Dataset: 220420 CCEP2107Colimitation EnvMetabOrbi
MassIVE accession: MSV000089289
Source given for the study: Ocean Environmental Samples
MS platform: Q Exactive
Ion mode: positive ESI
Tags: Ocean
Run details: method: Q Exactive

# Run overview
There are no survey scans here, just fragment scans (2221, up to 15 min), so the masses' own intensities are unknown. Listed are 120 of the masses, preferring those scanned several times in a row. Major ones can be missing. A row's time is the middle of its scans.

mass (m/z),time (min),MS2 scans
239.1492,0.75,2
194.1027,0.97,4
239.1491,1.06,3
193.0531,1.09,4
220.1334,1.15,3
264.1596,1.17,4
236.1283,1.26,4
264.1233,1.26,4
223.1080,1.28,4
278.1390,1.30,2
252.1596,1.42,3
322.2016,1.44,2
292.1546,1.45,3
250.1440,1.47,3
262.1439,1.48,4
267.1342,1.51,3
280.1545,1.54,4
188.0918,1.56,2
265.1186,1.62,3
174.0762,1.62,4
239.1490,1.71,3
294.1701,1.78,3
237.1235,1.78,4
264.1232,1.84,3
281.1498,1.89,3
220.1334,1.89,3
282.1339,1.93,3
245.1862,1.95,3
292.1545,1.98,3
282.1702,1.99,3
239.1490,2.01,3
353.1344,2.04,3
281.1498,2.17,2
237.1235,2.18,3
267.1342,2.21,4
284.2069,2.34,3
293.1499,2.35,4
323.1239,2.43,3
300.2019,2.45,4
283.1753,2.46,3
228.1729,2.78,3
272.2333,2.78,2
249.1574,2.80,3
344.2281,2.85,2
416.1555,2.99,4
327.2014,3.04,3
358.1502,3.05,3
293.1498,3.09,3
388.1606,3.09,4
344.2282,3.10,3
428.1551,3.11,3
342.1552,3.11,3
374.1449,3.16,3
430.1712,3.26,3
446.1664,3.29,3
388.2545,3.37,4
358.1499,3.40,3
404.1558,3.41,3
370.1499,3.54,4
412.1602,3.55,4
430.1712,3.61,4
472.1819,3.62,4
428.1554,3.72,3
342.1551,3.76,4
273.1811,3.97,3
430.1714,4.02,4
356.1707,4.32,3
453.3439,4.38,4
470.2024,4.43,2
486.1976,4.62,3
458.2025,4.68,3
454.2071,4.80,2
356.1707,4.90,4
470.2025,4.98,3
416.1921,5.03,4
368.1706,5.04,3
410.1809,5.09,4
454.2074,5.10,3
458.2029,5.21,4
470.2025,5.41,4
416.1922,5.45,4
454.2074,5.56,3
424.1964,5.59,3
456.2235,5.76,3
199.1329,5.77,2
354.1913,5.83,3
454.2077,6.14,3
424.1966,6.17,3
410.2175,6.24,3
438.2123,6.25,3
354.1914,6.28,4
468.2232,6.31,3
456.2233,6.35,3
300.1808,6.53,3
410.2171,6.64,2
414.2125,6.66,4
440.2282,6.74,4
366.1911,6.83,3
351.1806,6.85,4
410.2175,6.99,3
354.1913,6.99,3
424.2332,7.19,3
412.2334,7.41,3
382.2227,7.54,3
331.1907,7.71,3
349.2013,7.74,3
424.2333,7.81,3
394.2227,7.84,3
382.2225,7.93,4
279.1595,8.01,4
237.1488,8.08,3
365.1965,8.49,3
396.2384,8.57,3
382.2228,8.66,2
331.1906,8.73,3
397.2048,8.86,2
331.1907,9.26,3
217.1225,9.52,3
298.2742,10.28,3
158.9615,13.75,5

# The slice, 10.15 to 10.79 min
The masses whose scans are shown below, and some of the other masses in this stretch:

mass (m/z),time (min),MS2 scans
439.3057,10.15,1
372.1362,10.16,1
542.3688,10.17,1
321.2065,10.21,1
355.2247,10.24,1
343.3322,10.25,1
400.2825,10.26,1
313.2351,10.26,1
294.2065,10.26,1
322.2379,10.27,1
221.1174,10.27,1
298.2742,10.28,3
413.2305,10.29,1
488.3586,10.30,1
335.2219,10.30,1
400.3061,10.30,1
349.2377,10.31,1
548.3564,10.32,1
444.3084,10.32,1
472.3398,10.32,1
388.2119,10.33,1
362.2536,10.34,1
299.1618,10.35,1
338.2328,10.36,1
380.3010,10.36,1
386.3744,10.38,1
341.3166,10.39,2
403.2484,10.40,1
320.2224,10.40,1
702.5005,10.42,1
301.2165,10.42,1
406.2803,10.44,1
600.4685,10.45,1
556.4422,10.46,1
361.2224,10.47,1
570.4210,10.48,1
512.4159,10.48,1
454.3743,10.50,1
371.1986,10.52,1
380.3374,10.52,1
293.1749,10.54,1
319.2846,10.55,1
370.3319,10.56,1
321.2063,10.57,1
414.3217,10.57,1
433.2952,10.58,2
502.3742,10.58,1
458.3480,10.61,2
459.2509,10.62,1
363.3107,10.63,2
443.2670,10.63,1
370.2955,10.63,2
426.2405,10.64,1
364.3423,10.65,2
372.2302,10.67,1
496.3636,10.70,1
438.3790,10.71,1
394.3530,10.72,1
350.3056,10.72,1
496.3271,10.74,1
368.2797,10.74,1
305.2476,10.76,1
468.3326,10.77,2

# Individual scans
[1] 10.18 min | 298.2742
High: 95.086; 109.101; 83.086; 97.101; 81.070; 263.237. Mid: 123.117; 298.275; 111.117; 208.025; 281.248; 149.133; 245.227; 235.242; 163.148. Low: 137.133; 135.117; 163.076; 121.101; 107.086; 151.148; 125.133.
The ion is C18H36NO2+.
Fragment ions:
- 81.070 = C6H9+
- 83.086 = C6H11+
- 95.086 = C7H11+
- 97.101 = C7H13+
- 107.086 = C8H11+
- 109.101 = C8H13+
- 111.117 = C8H15+
- 123.117 = C9H15+
- 125.133 = C9H17+
- 135.117 = C10H15+
- 137.133 = C10H17+
- 149.133 = C11H17+
- 151.148 = C11H19+
- 163.148 = C12H19+
- 235.242 = C17H31+ loss of CH5NO2
- 245.227 = C18H29+ loss of 2 H2O + NH3
- 263.237 = C18H31O+ loss of H2O + NH3
- 281.248 = C18H33O2+ loss of NH3
- 298.275 = precursor

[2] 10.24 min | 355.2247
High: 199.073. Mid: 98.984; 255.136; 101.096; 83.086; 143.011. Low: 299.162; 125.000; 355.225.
C16H36O6P+; most likely C16H35O6P as [M+H]+. No structure assigned.
Fragment ions:
- 83.086 = C6H11+
- 98.984 = H4O4P+
- 101.096 = C6H13O+
- 125.000 = C2H6O4P+
- 143.011 = C2H8O5P+
- 199.073 = C6H16O5P+
- 255.136 = C10H24O5P+
- 299.162 = C12H28O6P+ loss of C4H8
- 355.225 = precursor
Structure candidates for C16H35O6P [M+H]+, most likely first:
- CCCCOCCOP(=O)(OCCCC)OCCOCCCC (in silico), p=22%
- not listed, p=78%

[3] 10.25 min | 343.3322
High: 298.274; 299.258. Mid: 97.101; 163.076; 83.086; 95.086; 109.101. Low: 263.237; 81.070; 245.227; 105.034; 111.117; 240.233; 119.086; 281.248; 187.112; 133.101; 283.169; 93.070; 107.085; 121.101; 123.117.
Ion formula probably C20H43N2O2+. The call may need more than this one scan.
Fragment ions:
- 81.070 = C6H9+
- 83.086 = C6H11+
- 93.070 = C7H9+
- 95.086 = C7H11+
- 97.101 = C7H13+
- 107.085 = C8H11+
- 109.101 = C8H13+
- 111.117 = C8H15+
- 119.086 = C9H11+
- 123.117 = C9H15+
- 240.233 = C15H30NO+
- 298.274 = C18H36NO2+ loss of C2H7N

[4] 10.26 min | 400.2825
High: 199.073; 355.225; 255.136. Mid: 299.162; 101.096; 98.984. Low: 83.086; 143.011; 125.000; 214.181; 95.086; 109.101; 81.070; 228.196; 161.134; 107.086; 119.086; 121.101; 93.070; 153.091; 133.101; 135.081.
Ion formula probably C18H43NO6P+.
Fragment ions:
- 83.086 = C6H11+
- 95.086 = C7H11+
- 98.984 = H4O4P+
- 101.096 = C6H13O+
- 125.000 = C2H6O4P+
- 143.011 = C2H8O5P+
- 199.073 = C6H16O5P+
- 214.181 = C12H24NO2+
- 255.136 = C10H24O5P+
- 299.162 = C12H28O6P+
- 355.225 = C16H36O6P+ loss of C2H7N

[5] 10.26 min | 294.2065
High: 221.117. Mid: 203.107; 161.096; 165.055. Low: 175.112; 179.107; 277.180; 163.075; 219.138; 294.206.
The ion is C17H28NO3+.
Fragment ions:
- 161.096 = C11H13O+
- 165.055 = C9H9O3+
- 175.112 = C12H15O+
- 179.107 = C11H15O2+
- 221.117 = C13H17O3+ loss of C4H11N
- 294.206 = precursor

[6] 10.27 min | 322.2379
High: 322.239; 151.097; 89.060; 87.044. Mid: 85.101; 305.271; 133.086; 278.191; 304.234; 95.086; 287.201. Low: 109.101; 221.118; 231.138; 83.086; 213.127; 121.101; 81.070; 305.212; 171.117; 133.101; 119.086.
C19H32NO3+; most likely C19H28O3 as [M+NH4]+. No structure assigned.
Fragment ions:
- 81.070 = C6H9+
- 83.086 = C6H11+
- 85.101 = C6H13+
- 87.044 = C4H7O2+
- 95.086 = C7H11+
- 109.101 = C8H13+
- 119.086 = C9H11+
- 171.117 = C13H15+
- 221.118 = C13H17O3+
- 287.201 = C19H27O2+ loss of H2O + NH3
- 305.212 = C19H29O3+ loss of NH3
- 322.239 = precursor

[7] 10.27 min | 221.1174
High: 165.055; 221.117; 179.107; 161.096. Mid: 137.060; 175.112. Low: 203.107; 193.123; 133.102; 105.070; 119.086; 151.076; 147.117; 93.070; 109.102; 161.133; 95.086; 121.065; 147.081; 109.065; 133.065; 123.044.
The ion is C13H17O3+.
Fragment ions:
- 137.060 = C8H9O2+ loss of C5H8O
- 161.096 = C11H13O+ loss of C2H4O2
- 165.055 = C9H9O3+ loss of C4H8
- 175.112 = C12H15O+ loss of CH2O2
- 179.107 = C11H15O2+ loss of C2H2O
- 193.123 = C12H17O2+ loss of CO
- 203.107 = C13H15O2+ loss of H2O
- 221.117 = precursor

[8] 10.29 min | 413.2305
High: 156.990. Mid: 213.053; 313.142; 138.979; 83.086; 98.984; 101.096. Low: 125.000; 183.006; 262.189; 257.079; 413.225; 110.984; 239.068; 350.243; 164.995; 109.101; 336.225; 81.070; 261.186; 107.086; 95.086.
C18H38O8P+; most likely C18H37O8P as [M+H]+. No structure assigned.
Fragment ions:
- 83.086 = C6H11+
- 98.984 = H4O4P+
- 101.096 = C6H13O+
- 109.101 = C8H13+
- 110.984 = CH4O4P+
- 125.000 = C2H6O4P+
- 138.979 = C2H4O5P+
- 156.990 = C2H6O6P+
- 164.995 = C4H6O5P+
- 183.006 = C4H8O6P+
- 213.053 = C6H14O6P+
- 239.068 = C8H16O6P+
- 257.079 = C8H18O7P+
- 313.142 = C12H26O7P+
- 413.225 = precursor
Structure candidates for C18H37O8P [M+H]+, most likely first:
- CCCCOCCOP(=O)(OCCOCCCC)OCC(=O)OCCCC (in silico), p=17%
- not listed, p=83%

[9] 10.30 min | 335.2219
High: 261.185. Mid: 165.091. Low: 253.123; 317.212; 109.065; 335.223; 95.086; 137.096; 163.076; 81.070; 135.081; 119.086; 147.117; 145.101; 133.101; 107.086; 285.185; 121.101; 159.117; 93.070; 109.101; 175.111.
C20H31O4+; most likely C20H30O4 as [M+H]+. No structure assigned.
Fragment ions:
- 81.070 = C6H9+
- 95.086 = C7H11+
- 107.086 = C8H11+
- 109.065 = C7H9O+
- 119.086 = C9H11+
- 135.081 = C9H11O+
- 137.096 = C9H13O+
- 147.117 = C11H15+
- 163.076 = C10H11O2+
- 165.091 = C10H13O2+
- 261.185 = C17H25O2+ loss of C3H6O2
- 285.185 = C19H25O2+
- 317.212 = C20H29O3+ loss of H2O
- 335.223 = precursor

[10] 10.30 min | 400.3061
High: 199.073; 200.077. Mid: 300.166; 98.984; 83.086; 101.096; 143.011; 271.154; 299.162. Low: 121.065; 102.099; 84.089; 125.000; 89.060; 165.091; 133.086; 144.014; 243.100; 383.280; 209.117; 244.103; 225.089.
C22H42NO5+; most likely C22H38O5 as [M+NH4]+. No structure assigned. Some main peaks are unassigned, so the spectrum may be mixed.

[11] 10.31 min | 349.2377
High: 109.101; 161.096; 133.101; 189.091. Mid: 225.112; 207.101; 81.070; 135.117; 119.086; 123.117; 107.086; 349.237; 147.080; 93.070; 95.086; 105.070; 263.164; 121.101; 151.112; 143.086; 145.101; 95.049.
The ion is C21H33O4+.
Fragment ions:
- 81.070 = C6H9+
- 93.070 = C7H9+
- 95.049 = C6H7O+
- 95.086 = C7H11+
- 105.070 = C8H9+
- 107.086 = C8H11+
- 109.101 = C8H13+
- 119.086 = C9H11+
- 123.117 = C9H15+
- 135.117 = C10H15+
- 143.086 = C11H11+
- 147.080 = C10H11O+
- 151.112 = C10H15O+
- 161.096 = C11H13O+
- 189.091 = C12H13O2+
- 207.101 = C12H15O3+
- 225.112 = C12H17O4+
- 263.164 = C16H23O3+ loss of C5H10O
- 349.237 = precursor

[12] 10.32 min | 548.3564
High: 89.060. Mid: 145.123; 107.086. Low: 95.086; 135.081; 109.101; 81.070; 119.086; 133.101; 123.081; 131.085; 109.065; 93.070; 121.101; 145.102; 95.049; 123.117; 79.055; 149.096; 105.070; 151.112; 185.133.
C24H55NO10P+; most likely C24H51O10P as [M+NH4]+. No structure assigned. A better scan would help confirm this.
Fragment ions:
- 79.055 = C6H7+
- 81.070 = C6H9+
- 89.060 = C4H9O2+
- 93.070 = C7H9+
- 95.049 = C6H7O+
- 95.086 = C7H11+
- 105.070 = C8H9+
- 107.086 = C8H11+
- 109.065 = C7H9O+
- 109.101 = C8H13+
- 119.086 = C9H11+
- 123.081 = C8H11O+
- 123.117 = C9H15+
- 131.085 = C10H11+
- 135.081 = C9H11O+
- 145.123 = C8H17O2+
- 149.096 = C10H13O+
- 151.112 = C10H15O+
- 185.133 = C14H17+
Structure candidates for C24H51O10P [M+NH4]+, most likely first:
- tris[2-(2-butoxyethoxy)ethyl] phosphate, CCCCOCCOCCOP(=O)(OCCOCCOCCCC)OCCOCCOCCCC, p=21%
- not listed, p=79%

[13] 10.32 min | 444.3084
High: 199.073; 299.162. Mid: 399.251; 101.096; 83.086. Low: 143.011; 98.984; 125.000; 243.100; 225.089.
C20H47NO7P+; most likely C20H43O7P as [M+NH4]+. No structure assigned.
Fragment ions:
- 83.086 = C6H11+
- 98.984 = H4O4P+
- 101.096 = C6H13O+
- 143.011 = C2H8O5P+
- 199.073 = C6H16O5P+
- 299.162 = C12H28O6P+
- 399.251 = C18H40O7P+ loss of C2H7N
Structure candidates for C20H43O7P [M+NH4]+, most likely first:
- CCCCCCOCCOP(=O)(OCCOCCCC)OCCOCCCC (in silico), p=10%
- not listed, p=90%

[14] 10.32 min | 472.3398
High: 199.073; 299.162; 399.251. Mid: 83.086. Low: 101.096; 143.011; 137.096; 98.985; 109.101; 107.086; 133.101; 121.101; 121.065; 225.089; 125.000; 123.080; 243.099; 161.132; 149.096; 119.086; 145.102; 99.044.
The ion is C27H47NNaO4+. This ion alone may not settle the call.
Fragment ions:
- 83.086 = C6H11+
- 101.096 = C6H13O+
- 107.086 = C8H11+
- 109.101 = C8H13+
- 137.096 = C9H13O+
- 143.011 = C7H4NaO2+
- 199.073 = C11H12NaO2+
- 299.162 = C17H24NaO3+
- 399.251 = C23H36NaO4+ loss of C4H11N

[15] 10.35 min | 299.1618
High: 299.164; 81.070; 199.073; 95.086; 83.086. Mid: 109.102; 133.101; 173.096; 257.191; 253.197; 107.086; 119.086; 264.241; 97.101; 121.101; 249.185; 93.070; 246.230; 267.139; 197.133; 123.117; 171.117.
The ion is C12H28O6P+. A better scan would help confirm this.
Fragment ions:
- 81.070 = C6H9+
- 83.086 = C6H11+
- 93.070 = C7H9+
- 95.086 = C7H11+
- 97.101 = C7H13+
- 107.086 = C8H11+
- 109.102 = C8H13+
- 119.086 = C9H11+
- 123.117 = C9H15+
- 199.073 = C6H16O5P+
- 299.164 = precursor

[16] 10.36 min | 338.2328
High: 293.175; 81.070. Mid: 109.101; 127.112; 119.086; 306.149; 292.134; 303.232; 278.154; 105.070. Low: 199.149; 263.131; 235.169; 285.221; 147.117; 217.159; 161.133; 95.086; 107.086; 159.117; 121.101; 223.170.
Ion formula probably C19H32NO4+.
Fragment ions:
- 81.070 = C6H9+
- 95.086 = C7H11+
- 105.070 = C8H9+
- 107.086 = C8H11+
- 109.101 = C8H13+
- 119.086 = C9H11+
- 127.112 = C8H15O+
- 147.117 = C11H15+
- 159.117 = C12H15+
- 161.133 = C12H17+
- 217.159 = C15H21O+
- 223.170 = C14H23O2+
- 235.169 = C15H23O2+
- 293.175 = C17H25O4+ loss of C2H7N

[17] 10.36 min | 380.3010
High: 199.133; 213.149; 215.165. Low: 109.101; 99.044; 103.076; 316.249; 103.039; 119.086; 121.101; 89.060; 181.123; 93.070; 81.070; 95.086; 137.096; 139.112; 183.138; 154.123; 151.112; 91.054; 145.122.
C19H42NO6+; most likely C19H38O6 as [M+NH4]+. No structure assigned. Some main peaks are unassigned, so the spectrum may be mixed.

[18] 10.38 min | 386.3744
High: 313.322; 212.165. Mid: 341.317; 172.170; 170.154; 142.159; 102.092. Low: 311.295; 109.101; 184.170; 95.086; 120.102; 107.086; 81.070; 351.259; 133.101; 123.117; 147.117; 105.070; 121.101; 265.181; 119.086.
Ion formula probably C22H48N3O2+.
Fragment ions:
- 102.092 = C5H12NO+
- 142.159 = C9H20N+
- 170.154 = C10H20NO+
- 172.170 = C10H22NO+
- 212.165 = C12H22NO2+
- 311.295 = C20H39O2+ loss of C2H9N3
- 313.322 = C19H41N2O+ loss of C3H7NO
- 341.317 = C20H41N2O2+ loss of C2H7N

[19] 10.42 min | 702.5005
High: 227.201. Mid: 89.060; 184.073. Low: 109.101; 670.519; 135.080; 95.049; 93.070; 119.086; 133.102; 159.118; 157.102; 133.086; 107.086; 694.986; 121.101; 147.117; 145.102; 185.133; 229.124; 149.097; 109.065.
[M+NH4]+ of C34H68O13; a weak lead is CCCCCCCCCCCC(=O)OCCOCCOCCOCCOCCOCCOCCOCCOCCOCCOCCO or something close to it.
Fragment ions:
- 89.060 = C4H9O2+
- 93.070 = C7H9+
- 95.049 = C6H7O+
- 107.086 = C8H11+
- 109.065 = C7H9O+
- 109.101 = C8H13+
- 119.086 = C9H11+
- 135.080 = C9H11O+
- 147.117 = C11H15+
- 149.097 = C10H13O+
- 157.102 = C12H13+
- 159.118 = C12H15+
- 185.133 = C14H17+
- 227.201 = C14H27O2+
Structure candidates for C34H68O13 [M+NH4]+, most likely first:
- CCCCCCCCCCCC(=O)OCCOCCOCCOCCOCCOCCOCCOCCOCCOCCOCCO, p=34%
- not listed, p=66%

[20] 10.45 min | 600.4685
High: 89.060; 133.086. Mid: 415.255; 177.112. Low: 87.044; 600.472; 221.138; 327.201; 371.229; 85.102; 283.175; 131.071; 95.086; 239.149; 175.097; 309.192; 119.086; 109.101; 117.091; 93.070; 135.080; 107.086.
Likely Polidocanol, CCCCCCCCCCCCOCCOCCOCCOCCOCCOCCOCCOCCOCCO or a close isomer (C30H62O10, [M+NH4]+).
Fragment ions:
- 87.044 = C4H7O2+
- 89.060 = C4H9O2+
- 177.112 = C8H17O4+
- 415.255 = C18H39O10+
- 600.472 = precursor

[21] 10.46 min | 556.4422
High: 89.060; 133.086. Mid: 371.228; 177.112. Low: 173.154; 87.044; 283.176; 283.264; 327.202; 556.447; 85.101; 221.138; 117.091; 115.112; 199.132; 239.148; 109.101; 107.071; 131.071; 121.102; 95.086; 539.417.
Likely Octaethylene glycol monododecyl ether, CCCCCCCCCCCCOCCOCCOCCOCCOCCOCCOCCOCCO or a close isomer (C28H58O9, [M+NH4]+).
Fragment ions:
- 87.044 = C4H7O2+
- 89.060 = C4H9O2+
- 173.154 = C10H21O2+
- 177.112 = C8H17O4+
- 371.228 = C16H35O9+
- 556.447 = precursor

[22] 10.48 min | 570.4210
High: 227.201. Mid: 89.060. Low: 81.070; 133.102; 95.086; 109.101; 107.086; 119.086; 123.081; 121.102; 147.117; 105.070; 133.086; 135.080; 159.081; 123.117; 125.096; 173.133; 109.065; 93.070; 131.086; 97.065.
C28H60NO10+; most likely C28H56O10 as [M+NH4]+. No structure assigned.
Fragment ions:
- 81.070 = C6H9+
- 89.060 = C4H9O2+
- 93.070 = C7H9+
- 95.086 = C7H11+
- 97.065 = C6H9O+
- 105.070 = C8H9+
- 107.086 = C8H11+
- 109.065 = C7H9O+
- 109.101 = C8H13+
- 119.086 = C9H11+
- 123.081 = C8H11O+
- 123.117 = C9H15+
- 125.096 = C8H13O+
- 131.086 = C10H11+
- 135.080 = C9H11O+
- 147.117 = C11H15+
- 159.081 = C11H11O+
- 173.133 = C13H17+
- 227.201 = C14H27O2+
Structure candidates for C28H56O10 [M+NH4]+, most likely first:
- CCCCCCCCCCCC(=O)OCCOCCOCCOCCOCCOCCOCCOCCO, p=38%
- not listed, p=62%

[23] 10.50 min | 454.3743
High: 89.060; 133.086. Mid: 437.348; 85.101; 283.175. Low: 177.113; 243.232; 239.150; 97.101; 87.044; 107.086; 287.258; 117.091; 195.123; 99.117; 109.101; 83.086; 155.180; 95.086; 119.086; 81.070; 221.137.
[M+NH4]+ of C23H48O7; a weak lead is CCCCCCCCCCCOCCOCCOCCOCCOCCOCCO or something close to it.
Fragment ions:
- 85.101 = C6H13+
- 89.060 = C4H9O2+
- 177.113 = C8H17O4+
- 239.150 = C10H23O6+
- 243.232 = C15H31O2+
- 283.175 = C12H27O7+
- 437.348 = C23H49O7+ loss of NH3

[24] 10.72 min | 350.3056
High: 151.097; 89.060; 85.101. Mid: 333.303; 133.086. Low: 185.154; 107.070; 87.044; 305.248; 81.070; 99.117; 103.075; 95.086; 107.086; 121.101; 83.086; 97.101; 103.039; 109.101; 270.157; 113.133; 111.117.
Ion formula probably C22H40NO2+. A better scan would help confirm this.
Fragment ions:
- 81.070 = C6H9+
- 85.101 = C6H13+
- 87.044 = C4H7O2+
- 99.117 = C7H15+
- 185.154 = C11H21O2+
- 305.248 = C20H33O2+ loss of C2H7N
- 333.303 = C22H39NO+•

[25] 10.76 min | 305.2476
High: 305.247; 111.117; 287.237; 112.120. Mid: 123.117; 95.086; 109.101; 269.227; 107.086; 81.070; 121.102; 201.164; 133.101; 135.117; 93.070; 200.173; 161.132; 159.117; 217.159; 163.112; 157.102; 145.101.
C20H33O2+; most likely C20H32O2 as [M+H]+. No structure assigned.
Fragment ions:
- 81.070 = C6H9+
- 93.070 = C7H9+
- 95.086 = C7H11+
- 107.086 = C8H11+
- 109.101 = C8H13+
- 111.117 = C8H15+
- 123.117 = C9H15+
- 135.117 = C10H15+
- 157.102 = C12H13+
- 159.117 = C12H15+
- 161.132 = C12H17+
- 163.112 = C11H15O+
- 201.164 = C15H21+
- 217.159 = C15H21O+ loss of C5H12O
- 269.227 = C20H29+ loss of 2 H2O
- 287.237 = C20H31O+ loss of H2O
- 305.247 = precursor

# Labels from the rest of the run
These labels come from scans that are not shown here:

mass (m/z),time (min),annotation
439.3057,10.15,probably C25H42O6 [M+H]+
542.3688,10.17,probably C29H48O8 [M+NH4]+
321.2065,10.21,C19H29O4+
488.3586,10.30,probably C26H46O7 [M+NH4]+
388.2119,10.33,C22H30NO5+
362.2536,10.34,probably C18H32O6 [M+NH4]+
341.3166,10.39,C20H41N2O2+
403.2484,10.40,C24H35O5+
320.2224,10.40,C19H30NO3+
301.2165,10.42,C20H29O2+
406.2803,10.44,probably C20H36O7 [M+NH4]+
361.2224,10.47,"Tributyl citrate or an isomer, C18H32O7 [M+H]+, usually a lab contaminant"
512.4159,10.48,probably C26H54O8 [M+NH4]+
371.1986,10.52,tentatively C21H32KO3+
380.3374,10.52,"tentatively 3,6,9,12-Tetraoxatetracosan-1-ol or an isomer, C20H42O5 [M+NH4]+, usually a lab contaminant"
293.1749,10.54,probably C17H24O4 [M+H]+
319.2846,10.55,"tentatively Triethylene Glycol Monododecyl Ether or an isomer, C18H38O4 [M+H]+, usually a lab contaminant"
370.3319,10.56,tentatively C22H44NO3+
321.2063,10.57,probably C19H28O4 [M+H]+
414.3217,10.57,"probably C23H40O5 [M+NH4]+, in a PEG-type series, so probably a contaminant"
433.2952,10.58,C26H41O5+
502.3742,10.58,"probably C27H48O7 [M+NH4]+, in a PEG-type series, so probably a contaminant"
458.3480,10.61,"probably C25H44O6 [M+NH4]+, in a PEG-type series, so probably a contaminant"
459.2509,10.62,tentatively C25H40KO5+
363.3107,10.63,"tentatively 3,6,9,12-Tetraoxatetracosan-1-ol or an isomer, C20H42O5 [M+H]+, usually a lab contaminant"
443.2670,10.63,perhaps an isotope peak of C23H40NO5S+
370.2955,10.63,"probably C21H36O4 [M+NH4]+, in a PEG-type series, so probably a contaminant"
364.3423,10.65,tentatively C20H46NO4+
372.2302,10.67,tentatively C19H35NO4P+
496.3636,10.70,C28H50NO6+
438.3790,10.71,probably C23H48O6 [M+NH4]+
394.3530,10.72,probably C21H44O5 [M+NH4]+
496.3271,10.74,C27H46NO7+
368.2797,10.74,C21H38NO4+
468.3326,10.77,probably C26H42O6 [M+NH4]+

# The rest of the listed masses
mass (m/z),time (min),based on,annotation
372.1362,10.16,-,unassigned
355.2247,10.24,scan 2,probably C16H35O6P [M+H]+
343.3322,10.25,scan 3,tentatively C20H43N2O2+
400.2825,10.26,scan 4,tentatively C18H43NO6P+
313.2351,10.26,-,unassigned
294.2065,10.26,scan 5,C17H28NO3+
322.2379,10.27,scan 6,probably C19H28O3 [M+NH4]+
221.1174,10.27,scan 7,C13H17O3+
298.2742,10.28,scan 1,C18H36NO2+
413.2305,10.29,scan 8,probably C18H37O8P [M+H]+
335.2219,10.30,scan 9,probably C20H30O4 [M+H]+
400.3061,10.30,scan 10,probably C22H38O5 [M+NH4]+ (the spectrum may be mixed)
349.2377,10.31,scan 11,C21H33O4+
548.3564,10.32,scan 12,probably C24H51O10P [M+NH4]+
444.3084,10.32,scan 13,probably C20H43O7P [M+NH4]+
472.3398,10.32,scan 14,probably C27H47NNaO4+
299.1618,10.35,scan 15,probably C12H28O6P+
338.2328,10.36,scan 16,tentatively C19H32NO4+
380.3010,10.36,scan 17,probably C19H38O6 [M+NH4]+ (the spectrum may be mixed)
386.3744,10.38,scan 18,tentatively C22H48N3O2+
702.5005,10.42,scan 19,"tentatively CCCCCCCCCCCC(=O)OCCOCCOCCOCCOCCOCCOCCOCCOCCOCCOCCO or an isomer, C34H68O13 [M+NH4]+, usually a lab contaminant"
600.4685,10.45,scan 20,"likely Polidocanol or an isomer, C30H62O10 [M+NH4]+, usually a lab contaminant"
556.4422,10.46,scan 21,"likely Octaethylene glycol monododecyl ether or an isomer, C28H58O9 [M+NH4]+, usually a lab contaminant"
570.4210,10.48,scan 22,probably C28H56O10 [M+NH4]+
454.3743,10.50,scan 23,"tentatively CCCCCCCCCCCOCCOCCOCCOCCOCCOCCO or an isomer, C23H48O7 [M+NH4]+, usually a lab contaminant"
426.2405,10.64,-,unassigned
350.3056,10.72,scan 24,tentatively C22H40NO2+
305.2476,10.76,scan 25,probably C20H32O2 [M+H]+